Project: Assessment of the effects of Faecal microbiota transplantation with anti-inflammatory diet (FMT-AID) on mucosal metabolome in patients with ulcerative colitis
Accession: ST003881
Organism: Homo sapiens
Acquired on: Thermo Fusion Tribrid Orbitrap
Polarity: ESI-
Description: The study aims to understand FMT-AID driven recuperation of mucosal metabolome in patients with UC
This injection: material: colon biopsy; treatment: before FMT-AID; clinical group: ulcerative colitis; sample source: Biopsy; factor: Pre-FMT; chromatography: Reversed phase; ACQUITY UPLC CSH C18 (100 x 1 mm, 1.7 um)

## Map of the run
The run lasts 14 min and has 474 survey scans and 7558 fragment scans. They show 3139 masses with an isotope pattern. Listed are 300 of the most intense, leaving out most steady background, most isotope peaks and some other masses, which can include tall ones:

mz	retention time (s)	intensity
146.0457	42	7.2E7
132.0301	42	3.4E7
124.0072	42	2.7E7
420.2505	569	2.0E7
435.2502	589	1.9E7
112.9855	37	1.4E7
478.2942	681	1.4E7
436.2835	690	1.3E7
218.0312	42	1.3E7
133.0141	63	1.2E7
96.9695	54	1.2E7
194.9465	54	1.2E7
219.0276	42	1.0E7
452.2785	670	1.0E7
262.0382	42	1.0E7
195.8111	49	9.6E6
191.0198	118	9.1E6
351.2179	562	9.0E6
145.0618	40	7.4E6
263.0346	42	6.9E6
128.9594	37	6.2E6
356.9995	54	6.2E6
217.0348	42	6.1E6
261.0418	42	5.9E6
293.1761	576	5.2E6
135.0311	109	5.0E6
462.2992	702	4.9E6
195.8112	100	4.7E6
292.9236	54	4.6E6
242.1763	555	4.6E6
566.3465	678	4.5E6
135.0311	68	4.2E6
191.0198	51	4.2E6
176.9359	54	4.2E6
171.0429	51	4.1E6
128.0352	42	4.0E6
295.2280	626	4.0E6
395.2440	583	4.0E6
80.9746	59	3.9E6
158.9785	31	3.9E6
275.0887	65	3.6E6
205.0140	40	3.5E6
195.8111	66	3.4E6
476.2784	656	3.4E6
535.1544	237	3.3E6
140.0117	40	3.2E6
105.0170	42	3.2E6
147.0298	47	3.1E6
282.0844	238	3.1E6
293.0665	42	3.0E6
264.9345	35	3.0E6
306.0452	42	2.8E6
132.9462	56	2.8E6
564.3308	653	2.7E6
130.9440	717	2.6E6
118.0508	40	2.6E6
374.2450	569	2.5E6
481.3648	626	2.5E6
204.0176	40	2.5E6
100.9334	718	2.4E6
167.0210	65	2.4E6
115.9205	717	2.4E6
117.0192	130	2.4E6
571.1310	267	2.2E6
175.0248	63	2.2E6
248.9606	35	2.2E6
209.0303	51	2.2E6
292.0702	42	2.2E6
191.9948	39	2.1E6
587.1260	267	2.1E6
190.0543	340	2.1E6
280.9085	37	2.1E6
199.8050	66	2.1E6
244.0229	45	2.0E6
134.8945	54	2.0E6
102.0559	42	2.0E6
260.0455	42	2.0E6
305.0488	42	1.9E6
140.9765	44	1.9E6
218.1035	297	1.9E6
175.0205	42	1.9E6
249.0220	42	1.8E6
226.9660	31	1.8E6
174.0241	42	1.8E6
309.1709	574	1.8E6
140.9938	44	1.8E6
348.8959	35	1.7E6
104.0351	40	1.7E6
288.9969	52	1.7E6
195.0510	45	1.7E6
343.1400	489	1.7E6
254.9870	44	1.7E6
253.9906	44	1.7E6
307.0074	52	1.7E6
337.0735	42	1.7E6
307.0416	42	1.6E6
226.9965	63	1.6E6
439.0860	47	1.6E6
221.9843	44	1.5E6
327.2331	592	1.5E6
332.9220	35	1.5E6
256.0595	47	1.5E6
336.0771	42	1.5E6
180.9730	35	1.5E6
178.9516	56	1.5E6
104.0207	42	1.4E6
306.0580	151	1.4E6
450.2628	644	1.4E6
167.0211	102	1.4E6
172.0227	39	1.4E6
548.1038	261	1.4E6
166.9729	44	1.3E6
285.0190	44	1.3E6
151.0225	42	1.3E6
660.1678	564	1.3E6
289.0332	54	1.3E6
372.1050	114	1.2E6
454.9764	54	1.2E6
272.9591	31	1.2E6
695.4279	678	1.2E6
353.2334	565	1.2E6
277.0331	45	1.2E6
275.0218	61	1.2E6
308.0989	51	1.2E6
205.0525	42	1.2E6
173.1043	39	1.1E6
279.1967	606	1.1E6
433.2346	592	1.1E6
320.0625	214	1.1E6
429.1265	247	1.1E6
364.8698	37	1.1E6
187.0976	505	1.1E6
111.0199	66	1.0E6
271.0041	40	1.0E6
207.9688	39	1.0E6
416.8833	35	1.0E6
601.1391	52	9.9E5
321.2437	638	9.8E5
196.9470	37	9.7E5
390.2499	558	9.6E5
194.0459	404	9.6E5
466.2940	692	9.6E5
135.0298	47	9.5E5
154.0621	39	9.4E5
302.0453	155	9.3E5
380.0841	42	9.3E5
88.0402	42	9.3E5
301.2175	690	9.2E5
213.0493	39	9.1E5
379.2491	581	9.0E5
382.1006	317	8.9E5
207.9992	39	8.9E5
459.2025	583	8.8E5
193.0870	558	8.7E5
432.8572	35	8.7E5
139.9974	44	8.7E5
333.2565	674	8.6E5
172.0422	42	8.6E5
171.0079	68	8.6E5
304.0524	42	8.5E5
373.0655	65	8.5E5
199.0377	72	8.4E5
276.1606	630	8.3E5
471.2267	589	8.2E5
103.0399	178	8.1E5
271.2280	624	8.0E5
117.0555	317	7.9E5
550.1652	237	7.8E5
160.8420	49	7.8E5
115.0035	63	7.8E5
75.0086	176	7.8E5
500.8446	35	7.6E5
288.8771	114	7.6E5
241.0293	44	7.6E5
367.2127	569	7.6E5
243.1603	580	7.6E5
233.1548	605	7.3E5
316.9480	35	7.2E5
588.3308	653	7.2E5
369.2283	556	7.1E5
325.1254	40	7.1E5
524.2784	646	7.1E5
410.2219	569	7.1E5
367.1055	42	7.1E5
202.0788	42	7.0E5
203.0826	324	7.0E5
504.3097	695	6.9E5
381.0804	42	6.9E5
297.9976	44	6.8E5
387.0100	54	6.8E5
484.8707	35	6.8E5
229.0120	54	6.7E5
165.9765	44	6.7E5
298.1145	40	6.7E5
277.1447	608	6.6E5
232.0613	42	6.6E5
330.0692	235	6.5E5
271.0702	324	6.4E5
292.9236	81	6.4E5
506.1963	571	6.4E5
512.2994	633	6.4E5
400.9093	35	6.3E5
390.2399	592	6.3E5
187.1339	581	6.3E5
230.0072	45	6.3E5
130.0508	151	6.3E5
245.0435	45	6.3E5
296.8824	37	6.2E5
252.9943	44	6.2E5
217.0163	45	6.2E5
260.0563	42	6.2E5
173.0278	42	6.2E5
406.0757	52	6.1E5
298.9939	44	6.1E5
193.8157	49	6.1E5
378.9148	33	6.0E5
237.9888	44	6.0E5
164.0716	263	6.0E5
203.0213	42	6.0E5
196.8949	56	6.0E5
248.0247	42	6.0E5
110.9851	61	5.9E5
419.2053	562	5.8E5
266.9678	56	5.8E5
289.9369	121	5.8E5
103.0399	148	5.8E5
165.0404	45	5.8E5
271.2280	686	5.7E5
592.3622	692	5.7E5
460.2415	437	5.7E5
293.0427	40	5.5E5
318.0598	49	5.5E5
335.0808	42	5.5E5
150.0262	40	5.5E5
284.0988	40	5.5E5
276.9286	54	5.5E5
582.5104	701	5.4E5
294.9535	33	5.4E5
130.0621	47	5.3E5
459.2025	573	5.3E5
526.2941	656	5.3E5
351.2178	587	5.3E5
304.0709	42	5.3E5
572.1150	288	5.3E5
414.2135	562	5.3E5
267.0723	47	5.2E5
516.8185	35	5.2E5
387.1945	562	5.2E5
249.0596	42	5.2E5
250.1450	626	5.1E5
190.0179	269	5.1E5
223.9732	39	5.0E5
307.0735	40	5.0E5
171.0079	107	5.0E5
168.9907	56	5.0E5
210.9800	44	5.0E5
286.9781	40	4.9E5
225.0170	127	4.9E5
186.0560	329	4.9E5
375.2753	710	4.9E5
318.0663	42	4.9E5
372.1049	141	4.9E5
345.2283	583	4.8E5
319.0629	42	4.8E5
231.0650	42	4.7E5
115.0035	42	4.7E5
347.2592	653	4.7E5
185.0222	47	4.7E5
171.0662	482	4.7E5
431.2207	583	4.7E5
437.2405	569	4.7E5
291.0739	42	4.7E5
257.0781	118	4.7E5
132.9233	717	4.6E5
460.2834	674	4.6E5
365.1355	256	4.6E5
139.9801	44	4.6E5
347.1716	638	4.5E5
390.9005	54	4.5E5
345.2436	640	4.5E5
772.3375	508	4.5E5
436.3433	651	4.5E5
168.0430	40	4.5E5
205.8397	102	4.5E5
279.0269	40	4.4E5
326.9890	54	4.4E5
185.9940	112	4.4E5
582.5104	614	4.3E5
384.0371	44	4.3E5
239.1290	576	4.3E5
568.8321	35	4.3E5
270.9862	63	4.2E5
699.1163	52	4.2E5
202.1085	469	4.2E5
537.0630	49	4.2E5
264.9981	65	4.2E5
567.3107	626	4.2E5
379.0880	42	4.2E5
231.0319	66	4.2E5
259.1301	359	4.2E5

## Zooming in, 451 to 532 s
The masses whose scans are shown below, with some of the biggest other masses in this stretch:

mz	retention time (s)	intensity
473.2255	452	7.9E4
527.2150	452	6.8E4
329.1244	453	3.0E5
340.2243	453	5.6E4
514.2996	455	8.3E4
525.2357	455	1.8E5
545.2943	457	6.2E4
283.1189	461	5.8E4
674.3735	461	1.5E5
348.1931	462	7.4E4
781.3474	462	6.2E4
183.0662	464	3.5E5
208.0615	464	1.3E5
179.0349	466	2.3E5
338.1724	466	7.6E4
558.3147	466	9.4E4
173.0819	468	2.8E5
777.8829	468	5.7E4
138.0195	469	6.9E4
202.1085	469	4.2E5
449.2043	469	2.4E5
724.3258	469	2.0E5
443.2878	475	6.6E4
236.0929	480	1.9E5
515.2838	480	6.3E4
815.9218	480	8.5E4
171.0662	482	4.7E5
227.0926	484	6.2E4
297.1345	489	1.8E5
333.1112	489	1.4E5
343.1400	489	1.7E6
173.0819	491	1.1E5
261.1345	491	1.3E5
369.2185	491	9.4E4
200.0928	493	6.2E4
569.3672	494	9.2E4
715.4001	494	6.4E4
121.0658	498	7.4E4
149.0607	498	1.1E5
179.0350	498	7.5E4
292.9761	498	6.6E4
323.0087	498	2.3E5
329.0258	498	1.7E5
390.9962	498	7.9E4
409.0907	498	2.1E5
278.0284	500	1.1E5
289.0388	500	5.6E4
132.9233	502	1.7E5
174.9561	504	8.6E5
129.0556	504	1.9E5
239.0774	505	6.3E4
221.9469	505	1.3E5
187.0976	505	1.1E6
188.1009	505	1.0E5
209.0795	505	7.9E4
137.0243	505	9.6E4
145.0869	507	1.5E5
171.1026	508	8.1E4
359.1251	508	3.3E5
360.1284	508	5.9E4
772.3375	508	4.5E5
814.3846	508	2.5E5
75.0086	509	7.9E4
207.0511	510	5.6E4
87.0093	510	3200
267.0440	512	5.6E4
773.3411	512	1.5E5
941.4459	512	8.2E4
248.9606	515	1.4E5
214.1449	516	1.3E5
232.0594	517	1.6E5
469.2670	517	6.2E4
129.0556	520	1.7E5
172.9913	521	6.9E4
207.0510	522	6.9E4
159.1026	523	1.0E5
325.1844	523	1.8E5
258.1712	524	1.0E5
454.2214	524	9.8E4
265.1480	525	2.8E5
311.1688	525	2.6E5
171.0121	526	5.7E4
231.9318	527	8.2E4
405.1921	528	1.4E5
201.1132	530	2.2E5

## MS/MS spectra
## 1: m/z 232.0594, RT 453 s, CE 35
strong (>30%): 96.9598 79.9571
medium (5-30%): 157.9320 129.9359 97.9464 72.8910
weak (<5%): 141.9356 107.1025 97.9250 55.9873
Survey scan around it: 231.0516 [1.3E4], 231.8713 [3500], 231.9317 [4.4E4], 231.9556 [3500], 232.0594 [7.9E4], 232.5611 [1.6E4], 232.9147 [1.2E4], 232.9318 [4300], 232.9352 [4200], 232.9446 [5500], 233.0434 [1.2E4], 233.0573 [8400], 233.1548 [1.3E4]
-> Likely inorganic or metal-containing ion. Estimated probability 0.80.

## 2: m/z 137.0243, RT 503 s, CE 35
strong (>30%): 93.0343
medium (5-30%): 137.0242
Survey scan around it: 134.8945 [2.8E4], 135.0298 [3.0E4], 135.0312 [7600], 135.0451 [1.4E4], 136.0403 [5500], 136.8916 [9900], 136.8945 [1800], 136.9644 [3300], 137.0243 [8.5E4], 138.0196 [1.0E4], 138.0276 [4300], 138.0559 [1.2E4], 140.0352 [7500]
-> C7H5O3-; most likely C7H6O3 as [M-H]-. No structure assigned. Estimated probability 0.90.
Possible structures for C7H6O3 [M-H]- (probability):
  Salicylic acid, O=C(O)c1ccccc1O 34%
  4-Hydroxybenzoic acid, O=C(O)c1ccc(O)cc1 6%
  3-hydroxybenzoic acid, O=C(O)c1cccc(O)c1 4%
  other 56%
Peaks:
  137.0242 precursor
  93.0343 C6H5O- (loss of CO2)

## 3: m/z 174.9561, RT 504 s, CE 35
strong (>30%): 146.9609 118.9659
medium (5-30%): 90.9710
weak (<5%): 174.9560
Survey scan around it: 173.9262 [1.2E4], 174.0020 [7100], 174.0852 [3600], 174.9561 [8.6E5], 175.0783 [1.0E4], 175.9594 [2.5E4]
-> Likely calcium adduct ion: CaC3H3O6-. Estimated probability 0.89.

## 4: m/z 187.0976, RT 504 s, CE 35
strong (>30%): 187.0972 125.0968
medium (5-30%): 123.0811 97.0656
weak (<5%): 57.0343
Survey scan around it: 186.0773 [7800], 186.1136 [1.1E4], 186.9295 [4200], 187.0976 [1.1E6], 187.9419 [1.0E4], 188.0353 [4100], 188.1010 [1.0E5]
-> Azelaic acid, C9H16O4, [M-H]-, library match (level 2). SMILES O=C(O)CCCCCCCC(=O)O Shorthand FA 9:1;O2. Class: Lipids and lipid-like molecules > Fatty Acyls.
Peaks:
  187.0972 precursor
  125.0968 C8H13O- (loss of CH2O3)
  123.0811 C8H11O- (loss of CH2O2 + H2O)
  97.0656 C6H9O- (loss of C3H6O3)
  57.0343 C3H5O- (loss of C6H10O3)

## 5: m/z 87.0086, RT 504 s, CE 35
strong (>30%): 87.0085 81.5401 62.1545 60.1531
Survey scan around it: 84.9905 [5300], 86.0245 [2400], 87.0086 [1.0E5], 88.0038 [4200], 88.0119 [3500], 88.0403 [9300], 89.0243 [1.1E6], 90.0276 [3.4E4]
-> The ion is C3H3O3-. Possibly formed in the source. Some main peaks are unassigned, so the spectrum may be mixed.

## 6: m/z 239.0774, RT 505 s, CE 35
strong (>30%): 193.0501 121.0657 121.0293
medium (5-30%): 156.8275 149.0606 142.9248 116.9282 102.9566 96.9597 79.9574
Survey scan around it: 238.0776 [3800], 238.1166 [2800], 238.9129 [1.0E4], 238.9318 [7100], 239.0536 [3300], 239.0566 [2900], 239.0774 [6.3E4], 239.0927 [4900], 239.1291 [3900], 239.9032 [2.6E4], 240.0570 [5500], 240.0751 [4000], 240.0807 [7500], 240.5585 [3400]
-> Best ion formula, uncertain: C8H15O8-. This scan alone may not settle the call. Some main peaks are unassigned, so the spectrum may be mixed.

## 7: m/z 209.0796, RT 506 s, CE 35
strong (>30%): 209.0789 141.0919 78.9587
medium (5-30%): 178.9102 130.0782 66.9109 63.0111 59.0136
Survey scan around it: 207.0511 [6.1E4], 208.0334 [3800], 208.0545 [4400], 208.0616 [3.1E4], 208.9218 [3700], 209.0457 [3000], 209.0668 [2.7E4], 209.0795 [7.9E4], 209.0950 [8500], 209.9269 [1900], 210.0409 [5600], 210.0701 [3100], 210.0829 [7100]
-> Appears at about the same time as scan 4, and together they fit one molecule, C9H16O4, as [M-H]- there and [M+Na-2H]- here. The ion is then C9H14NaO4-.

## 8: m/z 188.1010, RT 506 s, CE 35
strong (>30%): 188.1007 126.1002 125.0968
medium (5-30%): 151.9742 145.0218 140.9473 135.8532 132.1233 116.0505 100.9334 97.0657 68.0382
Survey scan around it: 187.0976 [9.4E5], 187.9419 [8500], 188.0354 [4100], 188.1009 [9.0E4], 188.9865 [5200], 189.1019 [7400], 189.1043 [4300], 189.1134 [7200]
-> The ion is C9H15O4-. What was isolated is the M+1 isotope of that ion.

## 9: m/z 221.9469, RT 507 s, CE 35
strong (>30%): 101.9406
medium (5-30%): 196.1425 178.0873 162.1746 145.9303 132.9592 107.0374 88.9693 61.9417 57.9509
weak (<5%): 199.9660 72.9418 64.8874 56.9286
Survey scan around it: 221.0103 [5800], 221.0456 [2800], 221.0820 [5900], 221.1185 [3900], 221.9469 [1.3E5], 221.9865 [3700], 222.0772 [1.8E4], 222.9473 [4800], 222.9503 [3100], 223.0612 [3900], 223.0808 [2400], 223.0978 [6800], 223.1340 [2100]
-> Likely inorganic or metal-containing ion. Estimated probability 0.80.

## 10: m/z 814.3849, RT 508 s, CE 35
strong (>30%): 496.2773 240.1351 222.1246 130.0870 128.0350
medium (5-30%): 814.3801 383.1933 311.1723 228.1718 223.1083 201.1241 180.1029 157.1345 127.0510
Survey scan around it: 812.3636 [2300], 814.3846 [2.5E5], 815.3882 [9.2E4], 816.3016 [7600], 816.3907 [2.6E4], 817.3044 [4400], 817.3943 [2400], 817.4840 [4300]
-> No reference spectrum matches. No formula scored well.

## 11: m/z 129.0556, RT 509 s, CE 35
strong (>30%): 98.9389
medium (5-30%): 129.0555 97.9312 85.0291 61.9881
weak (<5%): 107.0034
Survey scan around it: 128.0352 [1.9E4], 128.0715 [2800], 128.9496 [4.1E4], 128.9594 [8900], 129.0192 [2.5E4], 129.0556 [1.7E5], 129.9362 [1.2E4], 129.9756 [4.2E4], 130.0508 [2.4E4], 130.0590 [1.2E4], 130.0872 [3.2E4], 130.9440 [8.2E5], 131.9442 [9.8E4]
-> Best ion formula, uncertain: C6H9O3-. This scan alone may not settle the call. Some main peaks are unassigned, so the spectrum may be mixed.

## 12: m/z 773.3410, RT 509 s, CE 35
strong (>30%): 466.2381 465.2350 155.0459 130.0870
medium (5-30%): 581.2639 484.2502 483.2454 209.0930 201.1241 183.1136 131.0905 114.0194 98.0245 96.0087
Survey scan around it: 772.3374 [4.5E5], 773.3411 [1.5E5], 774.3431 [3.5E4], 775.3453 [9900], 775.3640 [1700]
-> C32H50N7O15-; most likely C32H51N7O15 as [M-H]-. No structure assigned. What was isolated is the M+1 isotope of that ion. Estimated probability 0.72.

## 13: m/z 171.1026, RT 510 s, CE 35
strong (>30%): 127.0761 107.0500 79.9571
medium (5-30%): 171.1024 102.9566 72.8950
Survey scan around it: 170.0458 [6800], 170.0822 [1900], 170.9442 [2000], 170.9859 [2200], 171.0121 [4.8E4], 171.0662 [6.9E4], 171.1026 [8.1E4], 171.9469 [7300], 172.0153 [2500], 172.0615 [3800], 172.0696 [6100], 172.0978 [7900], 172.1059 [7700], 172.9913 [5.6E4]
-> Best ion formula, uncertain: C9H15O3-. The spectrum may be mixed.

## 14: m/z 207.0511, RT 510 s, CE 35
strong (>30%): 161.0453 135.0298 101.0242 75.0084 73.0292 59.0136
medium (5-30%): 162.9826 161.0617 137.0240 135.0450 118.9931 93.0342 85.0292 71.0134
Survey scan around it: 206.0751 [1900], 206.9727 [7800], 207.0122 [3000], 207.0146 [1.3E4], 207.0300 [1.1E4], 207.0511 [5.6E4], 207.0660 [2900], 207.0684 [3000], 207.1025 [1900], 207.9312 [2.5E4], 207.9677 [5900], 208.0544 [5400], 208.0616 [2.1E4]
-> The ion is C7H11O7-. Estimated probability 1.00.
Peaks:
  161.0453 C6H9O5- (loss of CH2O2)
  135.0298 C4H7O5- (loss of C3H4O2)
  101.0242 C4H5O3- (loss of C3H6O4)
  93.0342 C6H5O-
  85.0292 C4H5O2- (loss of C3H6O5)
  75.0084 C2H3O3- (loss of C5H8O4)
  73.0292 C3H5O2- (loss of C4H6O5)
  71.0134 C3H3O2- (loss of C4H8O5)
  59.0136 C2H3O2- (loss of C5H8O5)

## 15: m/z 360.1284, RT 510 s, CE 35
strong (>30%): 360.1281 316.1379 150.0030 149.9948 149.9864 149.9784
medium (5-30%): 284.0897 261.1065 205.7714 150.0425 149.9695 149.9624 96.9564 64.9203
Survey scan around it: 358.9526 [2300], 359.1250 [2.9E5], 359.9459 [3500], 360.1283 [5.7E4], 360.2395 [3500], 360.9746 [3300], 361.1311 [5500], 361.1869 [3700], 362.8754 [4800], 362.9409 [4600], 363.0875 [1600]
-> Best ion formula, uncertain: C18H19N2O6-. What was isolated is the M+1 isotope of that ion.

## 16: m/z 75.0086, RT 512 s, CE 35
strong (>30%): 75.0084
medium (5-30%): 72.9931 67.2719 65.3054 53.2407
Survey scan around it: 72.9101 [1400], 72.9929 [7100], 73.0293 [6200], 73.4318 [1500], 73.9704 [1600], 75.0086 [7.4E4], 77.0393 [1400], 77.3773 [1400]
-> The ion is C2H3O3-. Possibly formed in the source.

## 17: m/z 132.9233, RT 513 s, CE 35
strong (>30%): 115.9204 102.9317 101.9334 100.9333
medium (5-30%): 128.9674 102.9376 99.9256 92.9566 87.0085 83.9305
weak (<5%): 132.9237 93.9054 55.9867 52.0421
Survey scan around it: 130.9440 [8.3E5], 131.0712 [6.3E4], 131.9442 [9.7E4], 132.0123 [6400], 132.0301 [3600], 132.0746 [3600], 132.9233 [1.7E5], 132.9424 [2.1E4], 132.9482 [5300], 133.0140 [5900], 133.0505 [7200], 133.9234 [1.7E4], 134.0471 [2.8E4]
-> Likely inorganic or metal-containing ion. Estimated probability 0.80.

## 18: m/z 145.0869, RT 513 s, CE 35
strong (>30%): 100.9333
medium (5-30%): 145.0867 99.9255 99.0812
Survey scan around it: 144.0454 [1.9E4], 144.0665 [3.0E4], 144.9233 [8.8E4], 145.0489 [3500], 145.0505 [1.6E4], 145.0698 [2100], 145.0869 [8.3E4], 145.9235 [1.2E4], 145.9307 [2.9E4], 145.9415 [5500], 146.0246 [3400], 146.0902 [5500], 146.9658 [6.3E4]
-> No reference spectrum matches. No formula scored well. The spectrum may be mixed.

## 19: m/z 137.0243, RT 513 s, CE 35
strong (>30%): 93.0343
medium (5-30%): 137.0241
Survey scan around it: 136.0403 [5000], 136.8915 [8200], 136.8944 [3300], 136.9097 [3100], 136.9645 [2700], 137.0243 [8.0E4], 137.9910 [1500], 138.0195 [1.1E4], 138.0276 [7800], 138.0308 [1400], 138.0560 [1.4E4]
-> C7H5O3-; most likely C7H6O3 as [M-H]-. No structure assigned. This scan alone may not settle the call. Estimated probability 0.91.
Possible structures for C7H6O3 [M-H]- (probability):
  Salicylic acid, O=C(O)c1ccccc1O 37%
  4-Hydroxybenzoic acid, O=C(O)c1ccc(O)cc1 8%
  3-(furan-3-yl)prop-2-enoic acid, O=C(O)C=Cc1ccoc1 3%
  other 52%
Peaks:
  137.0241 precursor
  93.0343 C6H5O- (loss of CO2)

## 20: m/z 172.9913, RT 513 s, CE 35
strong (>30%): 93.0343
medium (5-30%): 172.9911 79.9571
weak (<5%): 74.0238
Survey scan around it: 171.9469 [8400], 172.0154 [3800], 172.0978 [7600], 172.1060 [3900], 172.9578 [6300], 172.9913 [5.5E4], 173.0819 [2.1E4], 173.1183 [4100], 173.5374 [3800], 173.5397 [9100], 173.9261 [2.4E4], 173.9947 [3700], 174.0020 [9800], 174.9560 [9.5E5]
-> C6H5O4S-; most likely C6H6O4S as [M-H]-. No structure assigned. Estimated probability 0.88.
Possible structures for C6H6O4S [M-H]- (probability):
  O-phenolsulfonic acid, O=S(=O)(O)c1ccccc1O 14%
  Phenylsulfate, O=S(=O)(O)Oc1ccccc1 9%
  m-Phenolsulfonic acid, O=S(=O)(O)c1cccc(O)c1 6%
  Phenolsulfonic acid, O=S(=O)(O)c1ccc(O)cc1 5%
  other 66%
Peaks:
  172.9911 precursor
  93.0343 C6H5O- (loss of SO3)

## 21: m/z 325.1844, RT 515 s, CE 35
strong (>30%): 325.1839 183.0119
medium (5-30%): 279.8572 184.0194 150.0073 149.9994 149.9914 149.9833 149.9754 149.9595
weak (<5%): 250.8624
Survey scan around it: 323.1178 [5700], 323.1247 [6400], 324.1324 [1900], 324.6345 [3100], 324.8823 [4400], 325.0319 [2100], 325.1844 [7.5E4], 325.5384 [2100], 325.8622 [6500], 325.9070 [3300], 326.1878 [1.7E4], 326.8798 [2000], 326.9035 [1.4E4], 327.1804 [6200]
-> C18H29O3S-; most likely C18H30O3S as [M-H]-. No structure assigned. Estimated probability 0.99. Class: Benzene and substituted derivatives.
Peaks:
  325.1839 precursor
  184.0194 C8H8O3S-•
  183.0119 C8H7O3S- (loss of C10H22)

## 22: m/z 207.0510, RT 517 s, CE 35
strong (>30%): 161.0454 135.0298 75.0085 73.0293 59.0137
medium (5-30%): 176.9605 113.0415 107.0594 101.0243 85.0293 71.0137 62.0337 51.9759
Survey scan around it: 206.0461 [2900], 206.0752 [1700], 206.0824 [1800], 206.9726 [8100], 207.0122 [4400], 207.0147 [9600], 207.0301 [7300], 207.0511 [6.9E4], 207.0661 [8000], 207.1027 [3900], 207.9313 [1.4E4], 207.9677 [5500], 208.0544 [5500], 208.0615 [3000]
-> The ion is C7H11O7-. Estimated probability 1.00.
Peaks:
  161.0454 C6H9O5- (loss of CH2O2)
  135.0298 C4H7O5- (loss of C3H4O2)
  101.0243 C4H5O3- (loss of C3H6O4)
  85.0293 C4H5O2- (loss of C3H6O5)
  75.0085 C2H3O3- (loss of C5H8O4)
  73.0293 C3H5O2- (loss of C4H6O5)
  71.0137 C3H3O2- (loss of C4H8O5)
  59.0137 C2H3O2- (loss of C5H8O5)

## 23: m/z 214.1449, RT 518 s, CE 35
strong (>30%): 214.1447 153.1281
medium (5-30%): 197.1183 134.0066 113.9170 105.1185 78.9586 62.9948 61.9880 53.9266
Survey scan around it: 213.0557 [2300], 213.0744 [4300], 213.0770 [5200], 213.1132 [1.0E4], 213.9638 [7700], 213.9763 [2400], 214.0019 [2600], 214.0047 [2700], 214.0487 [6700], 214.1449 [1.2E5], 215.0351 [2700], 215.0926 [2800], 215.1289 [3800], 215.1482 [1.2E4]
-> The ion is C11H20NO3-. Estimated probability 0.99.
Peaks:
  214.1447 precursor
  197.1183 C11H17O3- (loss of NH3)
  153.1281 C10H17O- (loss of CH3NO2)

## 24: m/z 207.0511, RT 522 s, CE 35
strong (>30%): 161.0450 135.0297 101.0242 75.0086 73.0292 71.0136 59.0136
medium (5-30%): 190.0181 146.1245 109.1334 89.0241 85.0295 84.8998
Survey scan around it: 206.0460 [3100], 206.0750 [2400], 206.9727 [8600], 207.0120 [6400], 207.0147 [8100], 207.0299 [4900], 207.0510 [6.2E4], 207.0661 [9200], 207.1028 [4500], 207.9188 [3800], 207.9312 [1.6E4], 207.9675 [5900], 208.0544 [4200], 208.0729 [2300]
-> The ion is C7H11O7-. Estimated probability 1.00.
Peaks:
  161.0450 C6H9O5- (loss of CH2O2)
  135.0297 C4H7O5- (loss of C3H4O2)
  101.0242 C4H5O3- (loss of C3H6O4)
  89.0241 C3H5O3- (loss of C4H6O4)
  85.0295 C4H5O2- (loss of C3H6O5)
  75.0086 C2H3O3- (loss of C5H8O4)
  73.0292 C3H5O2- (loss of C4H6O5)
  71.0136 C3H3O2- (loss of C4H8O5)
  59.0136 C2H3O2- (loss of C5H8O5)

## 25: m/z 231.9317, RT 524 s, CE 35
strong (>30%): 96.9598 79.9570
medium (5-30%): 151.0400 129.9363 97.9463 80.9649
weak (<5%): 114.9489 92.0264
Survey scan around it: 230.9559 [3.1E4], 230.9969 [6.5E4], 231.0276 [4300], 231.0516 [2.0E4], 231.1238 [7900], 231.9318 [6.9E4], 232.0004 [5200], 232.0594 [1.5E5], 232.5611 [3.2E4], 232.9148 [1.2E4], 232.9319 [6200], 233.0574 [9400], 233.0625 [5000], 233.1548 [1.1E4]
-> Likely inorganic or metal-containing ion. Estimated probability 0.80. The spectrum may be mixed.

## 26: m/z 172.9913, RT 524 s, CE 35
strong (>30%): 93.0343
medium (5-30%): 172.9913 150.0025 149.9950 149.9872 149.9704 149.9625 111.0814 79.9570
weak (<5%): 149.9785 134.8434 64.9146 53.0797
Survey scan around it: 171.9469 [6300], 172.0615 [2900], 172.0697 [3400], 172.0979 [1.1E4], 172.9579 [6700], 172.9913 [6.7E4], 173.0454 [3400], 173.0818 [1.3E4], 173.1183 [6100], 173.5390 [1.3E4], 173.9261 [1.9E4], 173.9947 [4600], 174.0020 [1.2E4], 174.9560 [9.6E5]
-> [M-H]- of C6H6O4S; best candidate, uncertain: Phenylsulfate, O=S(=O)(O)Oc1ccccc1. Estimated probability 0.66.
Possible structures for C6H6O4S [M-H]- (probability):
  Phenylsulfate, O=S(=O)(O)Oc1ccccc1 66%
  other 34%
Peaks:
  172.9913 precursor
  93.0343 C6H5O- (loss of SO3)

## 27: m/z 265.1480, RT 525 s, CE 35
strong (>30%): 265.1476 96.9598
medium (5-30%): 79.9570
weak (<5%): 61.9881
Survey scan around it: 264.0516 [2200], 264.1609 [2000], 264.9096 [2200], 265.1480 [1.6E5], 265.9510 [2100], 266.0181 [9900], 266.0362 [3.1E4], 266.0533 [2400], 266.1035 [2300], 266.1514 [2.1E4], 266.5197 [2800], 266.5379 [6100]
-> [M-H]- of C12H26O4S; probably Dodecyl sulfate, CCCCCCCCCCCCOS(=O)(=O)O or a near isomer. Estimated probability 0.73. Class: Organic sulfuric acids and derivatives.
Peaks:
  265.1476 precursor
  96.9598 HO4S- (loss of C12H24)

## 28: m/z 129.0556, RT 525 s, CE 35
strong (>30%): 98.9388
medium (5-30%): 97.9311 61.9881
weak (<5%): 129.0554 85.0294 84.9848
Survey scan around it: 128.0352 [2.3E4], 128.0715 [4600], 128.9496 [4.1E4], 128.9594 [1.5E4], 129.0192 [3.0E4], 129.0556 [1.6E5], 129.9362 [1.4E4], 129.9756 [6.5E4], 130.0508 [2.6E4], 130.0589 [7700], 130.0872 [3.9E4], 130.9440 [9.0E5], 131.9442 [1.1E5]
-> The ion is C6H9O3-. This scan alone may not settle the call. Some main peaks are unassigned, so the spectrum may be mixed.

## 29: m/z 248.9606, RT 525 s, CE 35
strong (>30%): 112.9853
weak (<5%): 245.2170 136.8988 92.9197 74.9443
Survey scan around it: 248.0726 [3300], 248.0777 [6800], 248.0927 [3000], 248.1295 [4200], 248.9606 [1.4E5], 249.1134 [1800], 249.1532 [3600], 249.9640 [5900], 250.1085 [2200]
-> Likely inorganic or metal-containing ion. Estimated probability 0.65.

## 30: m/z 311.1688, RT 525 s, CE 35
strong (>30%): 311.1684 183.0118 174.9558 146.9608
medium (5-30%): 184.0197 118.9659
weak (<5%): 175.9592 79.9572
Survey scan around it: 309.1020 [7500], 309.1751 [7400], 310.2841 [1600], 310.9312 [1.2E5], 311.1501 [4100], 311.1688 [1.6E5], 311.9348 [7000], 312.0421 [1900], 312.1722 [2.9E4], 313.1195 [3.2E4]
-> The ion is C17H27O3S-. This scan alone may not settle the call. Some main peaks are unassigned, so the spectrum may be mixed.

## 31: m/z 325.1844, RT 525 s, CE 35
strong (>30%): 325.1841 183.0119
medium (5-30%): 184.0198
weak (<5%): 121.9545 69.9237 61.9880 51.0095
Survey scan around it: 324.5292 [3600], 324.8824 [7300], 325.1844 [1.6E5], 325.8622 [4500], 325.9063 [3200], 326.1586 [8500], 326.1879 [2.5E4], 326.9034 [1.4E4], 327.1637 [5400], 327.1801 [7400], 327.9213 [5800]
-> C18H29O3S-; most likely C18H30O3S as [M-H]-. No structure assigned. Estimated probability 0.97. Class: Benzene and substituted derivatives.
Possible structures for C18H30O3S [M-H]- (probability):
  4-dodecan-3-ylbenzenesulfonic acid, CCCCCCCCCC(CC)c1ccc(S(=O)(=O)O)cc1 17%
  4-dodecan-6-ylbenzenesulfonic acid, CCCCCCC(CCCCC)c1ccc(S(=O)(=O)O)cc1 12%
  4-dodecan-2-ylbenzenesulfonic acid, CCCCCCCCCCC(C)c1ccc(S(=O)(=O)O)cc1 6%
  Dodecylbenzenesulfonic acid, CCCCCCCCCCCCc1ccc(S(=O)(=O)O)cc1 5%
  other 60%
Peaks:
  325.1841 precursor
  184.0198 C8H8O3S-•
  183.0119 C8H7O3S- (loss of C10H22)

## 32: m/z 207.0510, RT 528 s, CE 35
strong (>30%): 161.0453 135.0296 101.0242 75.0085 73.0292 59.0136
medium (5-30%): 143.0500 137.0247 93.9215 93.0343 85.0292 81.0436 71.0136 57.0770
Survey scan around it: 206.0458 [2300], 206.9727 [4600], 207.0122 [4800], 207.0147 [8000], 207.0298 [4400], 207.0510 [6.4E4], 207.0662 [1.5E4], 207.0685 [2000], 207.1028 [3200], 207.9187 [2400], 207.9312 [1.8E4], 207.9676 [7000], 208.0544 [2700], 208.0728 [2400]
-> The ion is C7H11O7-. Estimated probability 1.00.
Peaks:
  161.0453 C6H9O5- (loss of CH2O2)
  135.0296 C4H7O5- (loss of C3H4O2)
  101.0242 C4H5O3- (loss of C3H6O4)
  93.0343 C6H5O-
  85.0292 C4H5O2- (loss of C3H6O5)
  75.0085 C2H3O3- (loss of C5H8O4)
  73.0292 C3H5O2- (loss of C4H6O5)
  71.0136 C3H3O2- (loss of C4H8O5)
  59.0136 C2H3O2- (loss of C5H8O5)

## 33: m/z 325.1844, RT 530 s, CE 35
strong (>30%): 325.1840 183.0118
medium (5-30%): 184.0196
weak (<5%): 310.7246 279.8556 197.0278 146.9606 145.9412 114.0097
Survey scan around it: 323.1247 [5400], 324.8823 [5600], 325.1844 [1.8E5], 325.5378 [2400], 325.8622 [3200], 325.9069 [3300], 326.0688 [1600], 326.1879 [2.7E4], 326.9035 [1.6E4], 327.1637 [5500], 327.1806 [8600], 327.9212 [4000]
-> C18H29O3S-; most likely C18H30O3S as [M-H]-. No structure assigned. Estimated probability 0.97. Class: Benzene and substituted derivatives.
Possible structures for C18H30O3S [M-H]- (probability):
  4-dodecan-2-ylbenzenesulfonic acid, CCCCCCCCCCC(C)c1ccc(S(=O)(=O)O)cc1 24%
  4-dodecan-3-ylbenzenesulfonic acid, CCCCCCCCCC(CC)c1ccc(S(=O)(=O)O)cc1 23%
  Dodecylbenzenesulfonic acid, CCCCCCCCCCCCc1ccc(S(=O)(=O)O)cc1 5%
  other 48%
Peaks:
  325.1840 precursor
  197.0278 C9H9O3S- (loss of C9H20)
  184.0196 C8H8O3S-•
  183.0118 C8H7O3S- (loss of C10H22)

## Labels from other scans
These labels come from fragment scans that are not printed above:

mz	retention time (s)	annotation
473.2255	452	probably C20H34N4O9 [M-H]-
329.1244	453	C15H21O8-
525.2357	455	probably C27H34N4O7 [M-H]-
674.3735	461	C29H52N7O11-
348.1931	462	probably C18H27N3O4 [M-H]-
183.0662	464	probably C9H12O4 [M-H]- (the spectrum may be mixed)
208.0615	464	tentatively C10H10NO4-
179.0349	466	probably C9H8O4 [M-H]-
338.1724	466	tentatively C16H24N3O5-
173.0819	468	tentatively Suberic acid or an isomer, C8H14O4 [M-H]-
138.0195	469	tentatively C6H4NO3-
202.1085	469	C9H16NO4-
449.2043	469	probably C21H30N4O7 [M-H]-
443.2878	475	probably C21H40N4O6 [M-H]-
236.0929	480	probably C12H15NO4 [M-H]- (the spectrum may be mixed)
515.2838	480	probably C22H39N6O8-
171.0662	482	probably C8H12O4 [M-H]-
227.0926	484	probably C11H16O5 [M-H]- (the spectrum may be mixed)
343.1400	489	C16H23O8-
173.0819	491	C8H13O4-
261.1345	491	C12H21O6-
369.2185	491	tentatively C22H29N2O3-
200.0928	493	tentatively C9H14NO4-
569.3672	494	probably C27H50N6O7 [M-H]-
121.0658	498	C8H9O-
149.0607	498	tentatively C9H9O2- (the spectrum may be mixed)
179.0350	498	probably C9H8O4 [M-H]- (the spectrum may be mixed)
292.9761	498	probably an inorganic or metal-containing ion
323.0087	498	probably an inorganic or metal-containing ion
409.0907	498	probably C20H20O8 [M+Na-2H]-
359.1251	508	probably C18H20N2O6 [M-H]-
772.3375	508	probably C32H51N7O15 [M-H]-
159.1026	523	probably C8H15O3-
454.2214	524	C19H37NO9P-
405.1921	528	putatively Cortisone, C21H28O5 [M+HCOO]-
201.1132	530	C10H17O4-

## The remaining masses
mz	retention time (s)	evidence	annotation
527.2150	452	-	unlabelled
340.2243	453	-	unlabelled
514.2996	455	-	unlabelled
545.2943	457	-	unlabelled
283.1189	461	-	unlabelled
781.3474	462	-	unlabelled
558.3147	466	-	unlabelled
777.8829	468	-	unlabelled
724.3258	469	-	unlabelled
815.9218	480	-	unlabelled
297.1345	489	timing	probably [M-H]- of the molecule that gives 343.1400 (C15H22O6)
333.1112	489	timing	probably [M+Cl]- of the molecule that gives 343.1400 (C15H22O6)
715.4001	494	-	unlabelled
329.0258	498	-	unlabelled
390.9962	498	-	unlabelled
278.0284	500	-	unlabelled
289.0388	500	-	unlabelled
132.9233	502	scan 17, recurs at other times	probably an inorganic or metal-containing ion (perhaps background, or a peak's tail)
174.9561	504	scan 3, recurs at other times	probably a calcium adduct ion (perhaps background, or a peak's tail)
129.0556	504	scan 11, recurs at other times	tentatively C6H9O3- (the spectrum may be mixed) (perhaps background, or a peak's tail)
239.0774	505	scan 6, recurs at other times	tentatively C8H15O8- (the spectrum may be mixed) (perhaps background, or a peak's tail)
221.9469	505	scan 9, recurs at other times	probably an inorganic or metal-containing ion (perhaps background, or a peak's tail)
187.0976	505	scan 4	putatively Azelaic acid, C9H16O4 [M-H]-
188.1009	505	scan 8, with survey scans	probably an isotope peak of 187.0976
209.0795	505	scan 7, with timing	probably [M+Na-2H]- of the molecule that gives 187.0976 (putatively Azelaic acid)
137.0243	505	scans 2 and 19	probably C7H6O3 [M-H]-
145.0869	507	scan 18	unlabelled
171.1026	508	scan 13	tentatively C9H15O3- (the spectrum may be mixed)
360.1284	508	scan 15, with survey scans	probably an isotope peak of 359.1251
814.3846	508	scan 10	unlabelled
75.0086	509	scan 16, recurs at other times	probably C2H3O3- (perhaps background, or a peak's tail)
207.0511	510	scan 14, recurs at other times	C7H11O7- (perhaps background, or a peak's tail)
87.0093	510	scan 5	probably C3H3O3- (the spectrum may be mixed)
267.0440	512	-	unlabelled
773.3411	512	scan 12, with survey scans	probably an isotope peak of 772.3375
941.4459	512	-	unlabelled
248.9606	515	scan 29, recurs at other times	probably an inorganic or metal-containing ion (perhaps background, or a peak's tail)
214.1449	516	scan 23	C11H20NO3-
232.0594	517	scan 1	probably an inorganic or metal-containing ion
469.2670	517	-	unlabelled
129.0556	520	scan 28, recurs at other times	probably C6H9O3- (the spectrum may be mixed) (perhaps background, or a peak's tail)
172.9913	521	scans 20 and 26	tentatively Phenylsulfate, C6H6O4S [M-H]-
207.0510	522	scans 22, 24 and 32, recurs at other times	C7H11O7- (perhaps background, or a peak's tail)
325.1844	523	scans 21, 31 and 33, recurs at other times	probably C18H30O3S [M-H]- (perhaps background, or a peak's tail)
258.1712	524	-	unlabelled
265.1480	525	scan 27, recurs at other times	likely Dodecyl sulfate or an isomer, C12H26O4S [M-H]-, usually a lab contaminant (perhaps background, or a peak's tail)
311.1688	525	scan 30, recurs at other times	probably C17H27O3S- (the spectrum may be mixed) (perhaps background, or a peak's tail)
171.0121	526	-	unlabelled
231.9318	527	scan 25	probably an inorganic or metal-containing ion

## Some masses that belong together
- At 489 s, 3 masses probably come from one molecule, C15H22O6: 343.1400 [M+HCOO]-, 297.1345 [M-H]- and 333.1112 [M+Cl]-.
- At 505 s, 2 masses probably come from one molecule, putatively Azelaic acid (C9H16O4): 187.0976 [M-H]- and 209.0795 [M+Na-2H]-.